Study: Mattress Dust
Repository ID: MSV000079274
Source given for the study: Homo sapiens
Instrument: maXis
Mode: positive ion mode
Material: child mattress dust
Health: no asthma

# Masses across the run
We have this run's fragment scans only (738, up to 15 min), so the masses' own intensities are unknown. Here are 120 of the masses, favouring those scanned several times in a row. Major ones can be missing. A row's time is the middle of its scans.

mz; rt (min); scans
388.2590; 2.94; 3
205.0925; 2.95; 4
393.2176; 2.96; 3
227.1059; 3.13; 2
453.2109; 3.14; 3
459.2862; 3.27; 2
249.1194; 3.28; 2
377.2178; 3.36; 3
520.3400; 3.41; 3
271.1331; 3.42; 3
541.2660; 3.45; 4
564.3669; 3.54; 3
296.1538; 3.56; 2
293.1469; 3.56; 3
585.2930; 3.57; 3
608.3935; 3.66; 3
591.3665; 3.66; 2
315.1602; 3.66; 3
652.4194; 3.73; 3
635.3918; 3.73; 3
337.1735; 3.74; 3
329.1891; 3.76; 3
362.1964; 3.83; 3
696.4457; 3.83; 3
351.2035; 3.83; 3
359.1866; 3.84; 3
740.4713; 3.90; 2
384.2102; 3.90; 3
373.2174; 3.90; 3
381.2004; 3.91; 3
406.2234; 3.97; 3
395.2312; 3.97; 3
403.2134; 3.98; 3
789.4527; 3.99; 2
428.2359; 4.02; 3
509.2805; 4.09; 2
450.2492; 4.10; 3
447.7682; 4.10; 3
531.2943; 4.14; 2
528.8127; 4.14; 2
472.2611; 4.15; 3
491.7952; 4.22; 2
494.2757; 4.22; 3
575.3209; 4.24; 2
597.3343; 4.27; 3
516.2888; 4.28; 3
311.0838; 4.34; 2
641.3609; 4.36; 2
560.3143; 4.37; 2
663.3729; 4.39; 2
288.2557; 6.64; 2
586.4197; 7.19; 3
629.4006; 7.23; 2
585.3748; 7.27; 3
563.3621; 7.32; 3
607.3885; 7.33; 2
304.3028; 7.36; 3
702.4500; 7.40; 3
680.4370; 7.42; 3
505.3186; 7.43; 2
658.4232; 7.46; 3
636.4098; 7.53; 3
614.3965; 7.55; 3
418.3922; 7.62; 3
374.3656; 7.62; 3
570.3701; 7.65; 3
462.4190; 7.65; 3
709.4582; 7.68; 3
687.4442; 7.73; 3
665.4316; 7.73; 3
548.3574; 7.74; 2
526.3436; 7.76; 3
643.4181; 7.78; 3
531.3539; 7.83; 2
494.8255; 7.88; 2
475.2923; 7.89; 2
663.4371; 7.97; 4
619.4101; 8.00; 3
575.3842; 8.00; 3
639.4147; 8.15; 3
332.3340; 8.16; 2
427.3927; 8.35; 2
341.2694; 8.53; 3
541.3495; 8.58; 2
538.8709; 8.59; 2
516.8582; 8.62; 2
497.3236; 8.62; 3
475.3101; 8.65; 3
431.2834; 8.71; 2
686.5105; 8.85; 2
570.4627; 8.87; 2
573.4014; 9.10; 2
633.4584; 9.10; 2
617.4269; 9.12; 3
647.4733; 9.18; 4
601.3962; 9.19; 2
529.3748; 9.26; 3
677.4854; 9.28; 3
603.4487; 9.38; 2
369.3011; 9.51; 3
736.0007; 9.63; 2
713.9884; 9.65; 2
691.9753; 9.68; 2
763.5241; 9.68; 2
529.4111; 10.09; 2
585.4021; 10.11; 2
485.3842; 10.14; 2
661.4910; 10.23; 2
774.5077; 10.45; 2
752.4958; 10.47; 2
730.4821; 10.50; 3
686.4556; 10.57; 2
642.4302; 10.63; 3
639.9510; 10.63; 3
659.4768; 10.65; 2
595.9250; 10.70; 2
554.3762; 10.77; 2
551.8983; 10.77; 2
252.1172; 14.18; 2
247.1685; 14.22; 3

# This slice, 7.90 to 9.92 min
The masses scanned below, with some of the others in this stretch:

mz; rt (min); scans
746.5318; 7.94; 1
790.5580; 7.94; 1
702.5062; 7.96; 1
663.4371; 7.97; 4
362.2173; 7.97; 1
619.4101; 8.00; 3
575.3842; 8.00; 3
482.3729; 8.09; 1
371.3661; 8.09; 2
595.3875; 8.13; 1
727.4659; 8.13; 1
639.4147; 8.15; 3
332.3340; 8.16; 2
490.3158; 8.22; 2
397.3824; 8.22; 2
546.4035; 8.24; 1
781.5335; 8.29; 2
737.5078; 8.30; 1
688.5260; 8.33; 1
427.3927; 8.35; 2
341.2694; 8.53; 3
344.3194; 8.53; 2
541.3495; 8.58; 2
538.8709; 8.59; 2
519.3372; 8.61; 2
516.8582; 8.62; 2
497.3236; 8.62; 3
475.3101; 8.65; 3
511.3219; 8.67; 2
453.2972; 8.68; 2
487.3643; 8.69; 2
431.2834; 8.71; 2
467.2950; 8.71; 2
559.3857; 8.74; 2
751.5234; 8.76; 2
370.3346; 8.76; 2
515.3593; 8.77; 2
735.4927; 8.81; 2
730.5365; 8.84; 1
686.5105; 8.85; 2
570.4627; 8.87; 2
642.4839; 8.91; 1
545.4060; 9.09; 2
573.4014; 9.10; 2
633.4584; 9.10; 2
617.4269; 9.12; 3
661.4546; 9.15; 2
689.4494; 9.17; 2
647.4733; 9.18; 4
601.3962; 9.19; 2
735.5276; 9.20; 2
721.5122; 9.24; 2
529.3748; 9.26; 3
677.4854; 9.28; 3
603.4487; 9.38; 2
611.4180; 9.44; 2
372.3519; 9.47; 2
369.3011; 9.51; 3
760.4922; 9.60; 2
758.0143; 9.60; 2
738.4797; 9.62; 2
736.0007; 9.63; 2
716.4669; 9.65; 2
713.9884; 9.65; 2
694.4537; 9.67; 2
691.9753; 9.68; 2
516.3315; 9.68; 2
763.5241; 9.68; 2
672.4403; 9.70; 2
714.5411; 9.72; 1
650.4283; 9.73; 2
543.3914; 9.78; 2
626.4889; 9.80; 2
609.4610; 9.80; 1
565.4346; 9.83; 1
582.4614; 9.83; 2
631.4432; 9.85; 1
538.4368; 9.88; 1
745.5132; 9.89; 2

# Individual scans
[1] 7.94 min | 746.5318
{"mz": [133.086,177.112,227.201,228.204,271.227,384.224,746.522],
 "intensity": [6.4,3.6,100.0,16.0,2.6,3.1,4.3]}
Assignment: Likely CCCCCCCCCCCC(=O)OCCOCCOCCOCCOCCOCCOCCOCCOCCOCCOCCOCCO or a close isomer (C36H72O14, [M+NH4]+). (p = 0.71) Class: Fatty Acyls.

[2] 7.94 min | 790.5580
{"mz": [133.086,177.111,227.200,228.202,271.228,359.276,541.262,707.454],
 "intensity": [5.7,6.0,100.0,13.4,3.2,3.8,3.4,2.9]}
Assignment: Likely CCCCCCCCCCCC(=O)OCCOCCOCCOCCOCCOCCOCCOCCOCCOCCOCCOCCOCCO or a close isomer (C38H76O15, [M+NH4]+). (p = 0.72) Class: Fatty Acyls.

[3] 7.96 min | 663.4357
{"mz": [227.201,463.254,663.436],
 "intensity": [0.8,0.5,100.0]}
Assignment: Tentatively CCCCCCCCCCCC(=O)OCCOCCOCCOCCOCCOCCOCCOCCOCCOCCO or a related isomer (C32H64O12, [M+Na]+). A better scan would help confirm this. (p = 0.53)

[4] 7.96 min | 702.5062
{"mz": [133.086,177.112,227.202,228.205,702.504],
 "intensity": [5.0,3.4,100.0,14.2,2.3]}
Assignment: Likely CCCCCCCCCCCC(=O)OCCOCCOCCOCCOCCOCCOCCOCCOCCOCCOCCO or a close isomer (C34H68O13, [M+NH4]+). (p = 0.75) Class: Fatty Acyls.

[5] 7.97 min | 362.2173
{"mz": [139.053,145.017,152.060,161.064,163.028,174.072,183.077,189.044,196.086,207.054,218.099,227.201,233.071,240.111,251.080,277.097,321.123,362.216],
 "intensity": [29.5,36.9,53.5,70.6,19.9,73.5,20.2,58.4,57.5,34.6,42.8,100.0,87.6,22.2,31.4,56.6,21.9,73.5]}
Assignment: Reads as calcium adduct ion (CaC16H36NO5+). (p = 0.51)

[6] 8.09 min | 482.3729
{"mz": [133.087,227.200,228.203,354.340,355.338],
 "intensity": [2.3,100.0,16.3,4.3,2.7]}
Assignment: Likely CCCCCCCCCCCC(=O)OCCOCCOCCOCCOCCOCCO or a close isomer (C24H48O8, [M+NH4]+). (p = 0.76) Class: Fatty Acyls.

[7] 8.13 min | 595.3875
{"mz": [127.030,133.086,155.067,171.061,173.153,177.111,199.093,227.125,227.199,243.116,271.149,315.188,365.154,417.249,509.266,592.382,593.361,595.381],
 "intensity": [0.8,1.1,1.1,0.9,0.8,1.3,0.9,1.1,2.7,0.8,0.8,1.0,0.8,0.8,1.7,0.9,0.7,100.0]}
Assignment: Ion formula probably C33H55O9+. A better scan would help confirm this. (p = 0.84).
Candidates for C33H54O9 [M+H]+, with the chance of each:
- CC(C)CCC(O)C(C)C1C(OC2OC(CO)C(O)C(O)C2O)CC2C3CC=C4CC(O)CCC4(C)C3CC(=O)C21C 16%
- not listed 84%

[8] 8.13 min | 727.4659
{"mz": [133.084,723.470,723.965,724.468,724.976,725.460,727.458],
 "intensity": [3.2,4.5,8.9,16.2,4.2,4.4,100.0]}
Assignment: Ion formula probably C37H68NaO12+. This ion alone may not settle the call.

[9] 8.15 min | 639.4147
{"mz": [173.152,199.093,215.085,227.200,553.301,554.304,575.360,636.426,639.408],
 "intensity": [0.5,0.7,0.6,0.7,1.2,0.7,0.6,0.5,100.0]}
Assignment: [M+Na]+ of C33H60O10, probably Nonoxynol-9, CCCCCCCCCc1ccc(OCCOCCOCCOCCOCCOCCOCCOCCOCCO)cc1. A better scan would help confirm this. (p = 0.72).
Candidates for C33H60O10 [M+Na]+, with the chance of each:
- Nonoxynol-9, CCCCCCCCCc1ccc(OCCOCCOCCOCCOCCOCCOCCOCCOCCO)cc1 72%
- not listed 28%

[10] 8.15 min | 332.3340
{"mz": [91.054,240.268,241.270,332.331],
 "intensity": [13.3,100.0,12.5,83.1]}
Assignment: Tentatively Benzyl-dimethyl-tetradecylammonium, CCCCCCCCCCCCCC[N+](C)(C)Cc1ccccc1 or a related isomer (C23H42N, [M]+). (p = 0.65).
Candidates, with the chance of each:
- Benzyl-dimethyl-tetradecylammonium, CCCCCCCCCCCCCC[N+](C)(C)Cc1ccccc1 as [M]+ 36%
- N-benzylhexadecan-1-amine, CCCCCCCCCCCCCCCCNCc1ccccc1 as [M+H]+ 3%
- not listed 61%

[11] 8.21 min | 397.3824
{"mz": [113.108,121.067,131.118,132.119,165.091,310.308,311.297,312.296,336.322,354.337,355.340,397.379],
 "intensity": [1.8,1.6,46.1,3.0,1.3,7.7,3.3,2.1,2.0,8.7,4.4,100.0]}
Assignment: Formula candidates: C24H49N2O2+, score 0.12.

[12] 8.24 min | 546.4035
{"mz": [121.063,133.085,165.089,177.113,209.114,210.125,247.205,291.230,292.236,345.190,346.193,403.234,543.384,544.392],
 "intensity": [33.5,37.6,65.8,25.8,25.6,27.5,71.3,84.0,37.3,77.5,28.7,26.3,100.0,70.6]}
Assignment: C29H56NO8+; most likely C29H52O8 as [M+NH4]+. No structure assigned. A better scan would help confirm this. (p = 0.91).
Candidates for C29H52O8 [M+NH4]+, with the chance of each:
- CCCCCCCCCc1ccc(OCCOCCOCCOCCOCCOCCOCCO)cc1 19%
- CCCCCCC(C)(C)c1ccc(OCCOCCOCCOCCOCCOCCOCCO)cc1 15%
- not listed 66%

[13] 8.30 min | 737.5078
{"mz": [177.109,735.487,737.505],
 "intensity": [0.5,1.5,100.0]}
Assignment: Ion formula probably C36H74NaO13+. This ion alone may not settle the call.

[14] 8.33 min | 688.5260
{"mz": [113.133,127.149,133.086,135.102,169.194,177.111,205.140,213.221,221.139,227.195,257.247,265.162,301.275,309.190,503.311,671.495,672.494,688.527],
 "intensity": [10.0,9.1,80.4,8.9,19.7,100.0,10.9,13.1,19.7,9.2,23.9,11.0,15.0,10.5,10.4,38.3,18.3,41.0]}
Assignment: Tentatively CCCCCCCCCCCCOCCOCCOCCOCCOCCOCCOCCOCCOCCOCCOCCO or a related isomer (C34H70O12, [M+NH4]+). (p = 0.60)

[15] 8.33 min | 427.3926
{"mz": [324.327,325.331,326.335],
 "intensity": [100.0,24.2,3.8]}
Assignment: Tentatively carboxymethyl-dimethyl-[3-(octadecanoylamino)propyl]azanium, CCCCCCCCCCCCCCCCCC(=O)NCCC[N+](C)(C)CC(=O)[O-] or a related isomer (C25H50N2O3, [M+H]+). (p = 0.69)

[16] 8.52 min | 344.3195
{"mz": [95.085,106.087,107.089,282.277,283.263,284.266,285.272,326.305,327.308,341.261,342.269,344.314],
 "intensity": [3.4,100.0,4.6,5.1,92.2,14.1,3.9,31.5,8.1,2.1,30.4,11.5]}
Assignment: Fragment formulas: 326.305 C20H40NO2+, 283.263 C18H35O2+, 282.277 C18H36NO+, 106.087 C4H12NO2+. Likely N,N-bis(2-hydroxyethyl)hexadecanamide, CCCCCCCCCCCCCCCC(=O)N(CCO)CCO or a close isomer (C20H41NO3, [M+H]+). (p = 0.75) Class: Fatty Acyls.

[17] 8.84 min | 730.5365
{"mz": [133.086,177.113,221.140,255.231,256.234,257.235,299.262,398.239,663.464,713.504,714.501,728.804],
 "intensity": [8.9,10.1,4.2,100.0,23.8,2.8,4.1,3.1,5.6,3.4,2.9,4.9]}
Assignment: Likely CCCCCCCCCCCCCC(=O)OCCOCCOCCOCCOCCOCCOCCOCCOCCOCCOCCO or a close isomer (C36H72O13, [M+NH4]+). (p = 0.73)

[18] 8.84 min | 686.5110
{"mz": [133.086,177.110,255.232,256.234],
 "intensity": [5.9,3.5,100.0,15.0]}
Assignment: Tentatively CCCCCCCCCCCCCC(=O)OCCOCCOCCOCCOCCOCCOCCOCCOCCOCCO or a related isomer (C34H68O12, [M+NH4]+). (p = 0.62) Class: Fatty Acyls.

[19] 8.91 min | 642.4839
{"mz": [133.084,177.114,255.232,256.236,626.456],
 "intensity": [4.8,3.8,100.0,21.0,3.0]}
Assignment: Likely CCCCCCCCCCCCCC(=O)OCCOCCOCCOCCOCCOCCOCCOCCOCCO or a close isomer (C32H64O11, [M+NH4]+). (p = 0.73) Class: Fatty Acyls.

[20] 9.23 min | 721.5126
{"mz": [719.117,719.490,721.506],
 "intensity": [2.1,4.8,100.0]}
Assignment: Ion formula probably C36H74NaO12+. This ion alone may not settle the call.

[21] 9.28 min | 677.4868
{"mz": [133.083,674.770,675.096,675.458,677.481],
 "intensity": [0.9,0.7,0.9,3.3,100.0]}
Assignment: Ion formula probably C34H70NaO11+. This ion alone may not settle the call.

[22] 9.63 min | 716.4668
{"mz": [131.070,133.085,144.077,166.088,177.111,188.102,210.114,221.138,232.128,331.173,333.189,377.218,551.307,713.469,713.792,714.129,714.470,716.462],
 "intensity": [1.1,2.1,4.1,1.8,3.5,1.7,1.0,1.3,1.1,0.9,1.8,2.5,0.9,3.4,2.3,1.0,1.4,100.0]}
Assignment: Ion formula probably C34H70NO12S+. A better scan would help confirm this. (p = 0.72)

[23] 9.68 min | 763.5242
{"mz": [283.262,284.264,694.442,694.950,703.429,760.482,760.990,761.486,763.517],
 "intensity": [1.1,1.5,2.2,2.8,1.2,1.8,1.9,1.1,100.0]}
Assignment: Ion formula probably C42H77NaO8P+. This ion alone may not settle the call.

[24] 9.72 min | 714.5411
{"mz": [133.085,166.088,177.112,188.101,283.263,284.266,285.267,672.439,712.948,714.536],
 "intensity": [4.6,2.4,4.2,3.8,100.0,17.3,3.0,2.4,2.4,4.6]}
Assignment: Likely CCCCCCCCCCCCCCCC(=O)OCCOCCOCCOCCOCCOCCOCCOCCOCCOCCO or a close isomer (C36H72O12, [M+NH4]+). (p = 0.72)

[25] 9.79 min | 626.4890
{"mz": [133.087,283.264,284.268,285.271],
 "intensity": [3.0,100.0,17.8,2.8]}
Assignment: Likely CCCCCCCCCCCCCCCC(=O)OCCOCCOCCOCCOCCOCCOCCOCCO or a close isomer (C32H64O10, [M+NH4]+). (p = 0.79) Class: Fatty Acyls.

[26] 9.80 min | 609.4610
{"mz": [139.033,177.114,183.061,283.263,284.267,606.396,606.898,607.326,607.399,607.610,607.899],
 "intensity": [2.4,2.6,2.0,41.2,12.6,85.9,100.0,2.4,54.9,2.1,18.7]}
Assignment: Ion formula probably C32H65O10+. This ion alone may not settle the call. Much of the strong signal is not assigned to this ion.

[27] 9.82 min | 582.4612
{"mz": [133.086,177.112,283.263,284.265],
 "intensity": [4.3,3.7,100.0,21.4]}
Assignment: Likely CCCCCCCCCCCCCCCC(=O)OCCOCCOCCOCCOCCOCCOCCO or a close isomer (C30H60O9, [M+NH4]+). (p = 0.74) Class: Fatty Acyls.

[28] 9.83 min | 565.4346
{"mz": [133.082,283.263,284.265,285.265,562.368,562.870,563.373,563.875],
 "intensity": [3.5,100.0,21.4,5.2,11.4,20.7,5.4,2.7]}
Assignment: Elutes with scan 27, and together they fit one molecule, C30H60O9, as [M+NH4]+ there and [M+H]+ here. So this ion is probably C30H61O9+.

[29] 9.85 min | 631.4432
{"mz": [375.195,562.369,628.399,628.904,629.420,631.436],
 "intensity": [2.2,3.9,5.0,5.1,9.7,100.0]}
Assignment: Elutes with scan 25, and together they fit one molecule, C32H64O10, as [M+NH4]+ there and [M+Na]+ here. That would make the ion C32H64NaO10+.

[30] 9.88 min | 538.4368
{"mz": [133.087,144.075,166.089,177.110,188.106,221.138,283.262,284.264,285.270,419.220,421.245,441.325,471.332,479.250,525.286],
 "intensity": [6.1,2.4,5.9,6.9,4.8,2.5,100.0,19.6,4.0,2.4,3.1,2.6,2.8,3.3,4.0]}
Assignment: Ion formula probably C29H61O8+. The selected precursor is its M+1 isotope peak. (p = 0.59)

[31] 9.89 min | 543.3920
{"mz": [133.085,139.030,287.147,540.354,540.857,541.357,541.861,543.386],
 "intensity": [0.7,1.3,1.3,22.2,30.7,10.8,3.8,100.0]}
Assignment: Ion formula probably C28H56NaO8+. This ion alone may not settle the call.

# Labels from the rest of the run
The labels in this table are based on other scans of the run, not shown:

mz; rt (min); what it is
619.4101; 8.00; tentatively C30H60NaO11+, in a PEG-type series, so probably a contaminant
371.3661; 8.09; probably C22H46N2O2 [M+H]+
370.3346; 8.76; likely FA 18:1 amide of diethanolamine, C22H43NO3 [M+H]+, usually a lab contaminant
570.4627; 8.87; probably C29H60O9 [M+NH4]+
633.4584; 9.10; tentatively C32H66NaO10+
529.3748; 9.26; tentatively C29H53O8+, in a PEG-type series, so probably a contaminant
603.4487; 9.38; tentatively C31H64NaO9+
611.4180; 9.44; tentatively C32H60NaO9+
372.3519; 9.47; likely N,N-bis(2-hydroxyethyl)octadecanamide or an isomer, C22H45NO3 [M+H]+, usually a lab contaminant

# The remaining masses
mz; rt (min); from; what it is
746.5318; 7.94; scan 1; likely CCCCCCCCCCCC(=O)OCCOCCOCCOCCOCCOCCOCCOCCOCCOCCOCCOCCO or an isomer, C36H72O14 [M+NH4]+, usually a lab contaminant
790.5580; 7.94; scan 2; likely CCCCCCCCCCCC(=O)OCCOCCOCCOCCOCCOCCOCCOCCOCCOCCOCCOCCOCCO or an isomer, C38H76O15 [M+NH4]+, usually a lab contaminant
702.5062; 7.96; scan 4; likely CCCCCCCCCCCC(=O)OCCOCCOCCOCCOCCOCCOCCOCCOCCOCCOCCO or an isomer, C34H68O13 [M+NH4]+, usually a lab contaminant
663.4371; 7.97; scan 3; tentatively CCCCCCCCCCCC(=O)OCCOCCOCCOCCOCCOCCOCCOCCOCCOCCO or an isomer, C32H64O12 [M+Na]+, usually a lab contaminant
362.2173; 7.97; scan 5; probably a calcium adduct ion, in a PEG-type series, so probably a contaminant
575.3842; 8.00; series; likely a PEG-type polymer or detergent, one of a series 44.026 Da apart in neutral mass
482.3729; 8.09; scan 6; likely CCCCCCCCCCCC(=O)OCCOCCOCCOCCOCCOCCO or an isomer, C24H48O8 [M+NH4]+, usually a lab contaminant
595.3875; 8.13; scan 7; tentatively C33H55O9+
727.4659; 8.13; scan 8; tentatively C37H68NaO12+
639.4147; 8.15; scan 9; likely Nonoxynol-9, C33H60O10 [M+Na]+, usually a lab contaminant
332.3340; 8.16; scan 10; tentatively Benzyl-dimethyl-tetradecylammonium or an isomer, C23H42N [M]+, usually a lab contaminant
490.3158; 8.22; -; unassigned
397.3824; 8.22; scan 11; unassigned
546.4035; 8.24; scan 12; probably C29H52O8 [M+NH4]+
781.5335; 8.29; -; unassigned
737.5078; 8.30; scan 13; tentatively C36H74NaO13+
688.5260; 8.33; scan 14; tentatively CCCCCCCCCCCCOCCOCCOCCOCCOCCOCCOCCOCCOCCOCCOCCO or an isomer, C34H70O12 [M+NH4]+, usually a lab contaminant
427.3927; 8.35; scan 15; tentatively carboxymethyl-dimethyl-[3-(octadecanoylamino)propyl]azanium or an isomer, C25H50N2O3 [M+H]+, usually a lab contaminant
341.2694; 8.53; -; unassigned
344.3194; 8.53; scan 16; likely N,N-bis(2-hydroxyethyl)hexadecanamide or an isomer, C20H41NO3 [M+H]+, usually a lab contaminant
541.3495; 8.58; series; likely a PEG-type polymer or detergent, one of a series 44.026 Da apart in neutral mass
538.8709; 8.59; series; likely a PEG-type polymer or detergent, one of a series 44.026 Da apart in neutral mass
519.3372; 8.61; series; likely a PEG-type polymer or detergent, one of a series 44.026 Da apart in neutral mass
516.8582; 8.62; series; likely a PEG-type polymer or detergent, one of a series 44.026 Da apart in neutral mass
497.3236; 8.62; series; likely a PEG-type polymer or detergent, one of a series 44.026 Da apart in neutral mass
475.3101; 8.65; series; likely a PEG-type polymer or detergent, one of a series 44.026 Da apart in neutral mass
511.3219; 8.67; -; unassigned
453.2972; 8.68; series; likely a PEG-type polymer or detergent, one of a series 44.026 Da apart in neutral mass
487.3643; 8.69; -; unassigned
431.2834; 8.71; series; likely a PEG-type polymer or detergent, one of a series 44.026 Da apart in neutral mass
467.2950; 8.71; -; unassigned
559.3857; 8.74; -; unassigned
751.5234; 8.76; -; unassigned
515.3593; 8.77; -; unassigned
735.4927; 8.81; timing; probably [M+Na]+ of the molecule that gives 730.5365 (C36H72O13), usually a lab contaminant
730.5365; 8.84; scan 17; likely CCCCCCCCCCCCCC(=O)OCCOCCOCCOCCOCCOCCOCCOCCOCCOCCOCCO or an isomer, C36H72O13 [M+NH4]+, usually a lab contaminant
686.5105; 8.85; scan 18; tentatively CCCCCCCCCCCCCC(=O)OCCOCCOCCOCCOCCOCCOCCOCCOCCOCCO or an isomer, C34H68O12 [M+NH4]+, usually a lab contaminant
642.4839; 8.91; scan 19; likely CCCCCCCCCCCCCC(=O)OCCOCCOCCOCCOCCOCCOCCOCCOCCO or an isomer, C32H64O11 [M+NH4]+, usually a lab contaminant
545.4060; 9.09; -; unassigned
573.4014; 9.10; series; likely a PEG-type polymer or detergent, one of a series 44.026 Da apart in neutral mass
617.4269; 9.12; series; likely a PEG-type polymer or detergent, one of a series 44.026 Da apart in neutral mass
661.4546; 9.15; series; likely a PEG-type polymer or detergent, one of a series 44.026 Da apart in neutral mass
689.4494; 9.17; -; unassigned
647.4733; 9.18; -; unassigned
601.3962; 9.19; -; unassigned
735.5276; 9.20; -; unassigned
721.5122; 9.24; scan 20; tentatively C36H74NaO12+
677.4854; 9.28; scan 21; tentatively C34H70NaO11+
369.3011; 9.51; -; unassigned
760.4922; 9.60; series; likely a PEG-type polymer or detergent, one of a series 44.026 Da apart in neutral mass
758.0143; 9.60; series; likely a PEG-type polymer or detergent, one of a series 44.026 Da apart in neutral mass
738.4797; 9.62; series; likely a PEG-type polymer or detergent, one of a series 44.026 Da apart in neutral mass
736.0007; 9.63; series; likely a PEG-type polymer or detergent, one of a series 44.026 Da apart in neutral mass
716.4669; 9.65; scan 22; tentatively C34H70NO12S+, in a PEG-type series, so probably a contaminant
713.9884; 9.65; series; likely a PEG-type polymer or detergent, one of a series 44.026 Da apart in neutral mass
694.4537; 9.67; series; likely a PEG-type polymer or detergent, one of a series 44.026 Da apart in neutral mass
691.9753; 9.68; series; likely a PEG-type polymer or detergent, one of a series 44.026 Da apart in neutral mass
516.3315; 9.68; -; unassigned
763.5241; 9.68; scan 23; tentatively C42H77NaO8P+
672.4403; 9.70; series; likely a PEG-type polymer or detergent, one of a series 44.026 Da apart in neutral mass
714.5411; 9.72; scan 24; likely CCCCCCCCCCCCCCCC(=O)OCCOCCOCCOCCOCCOCCOCCOCCOCCOCCO or an isomer, C36H72O12 [M+NH4]+, usually a lab contaminant
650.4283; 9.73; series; likely a PEG-type polymer or detergent, one of a series 44.026 Da apart in neutral mass
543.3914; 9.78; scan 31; tentatively C28H56NaO8+
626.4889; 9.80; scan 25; likely CCCCCCCCCCCCCCCC(=O)OCCOCCOCCOCCOCCOCCOCCOCCO or an isomer, C32H64O10 [M+NH4]+, usually a lab contaminant
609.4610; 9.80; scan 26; tentatively C32H65O10+ (the spectrum may be mixed)
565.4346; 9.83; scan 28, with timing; probably [M+H]+ of the molecule that gives 582.4614 (likely CCCCCCCCCCCCCCCC(=O)OCCOCCOCCOCCOCCOCCOCCO or an isomer), usually a lab contaminant
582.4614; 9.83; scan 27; likely CCCCCCCCCCCCCCCC(=O)OCCOCCOCCOCCOCCOCCOCCO or an isomer, C30H60O9 [M+NH4]+, usually a lab contaminant
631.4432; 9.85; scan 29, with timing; probably [M+Na]+ of the molecule that gives 626.4889 (C32H64O10), usually a lab contaminant
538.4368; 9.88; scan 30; perhaps an isotope peak of C29H61O8+
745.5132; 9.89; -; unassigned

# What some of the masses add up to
- At 8.84 min, 2 masses probably come from one molecule, likely CCCCCCCCCCCCCC(=O)OCCOCCOCCOCCOCCOCCOCCOCCOCCOCCOCCO or an isomer (C36H72O13), usually a lab contaminant: 730.5365 [M+NH4]+ and 735.4927 [M+Na]+.
- At 9.80 min, 2 masses probably come from one molecule, likely CCCCCCCCCCCCCCCC(=O)OCCOCCOCCOCCOCCOCCOCCOCCO or an isomer (C32H64O10), usually a lab contaminant: 626.4889 [M+NH4]+ and 631.4432 [M+Na]+.
- At 9.83 min, 2 masses probably come from one molecule, likely CCCCCCCCCCCCCCCC(=O)OCCOCCOCCOCCOCCOCCOCCO or an isomer (C30H60O9), usually a lab contaminant: 582.4614 [M+NH4]+ and 565.4346 [M+H]+.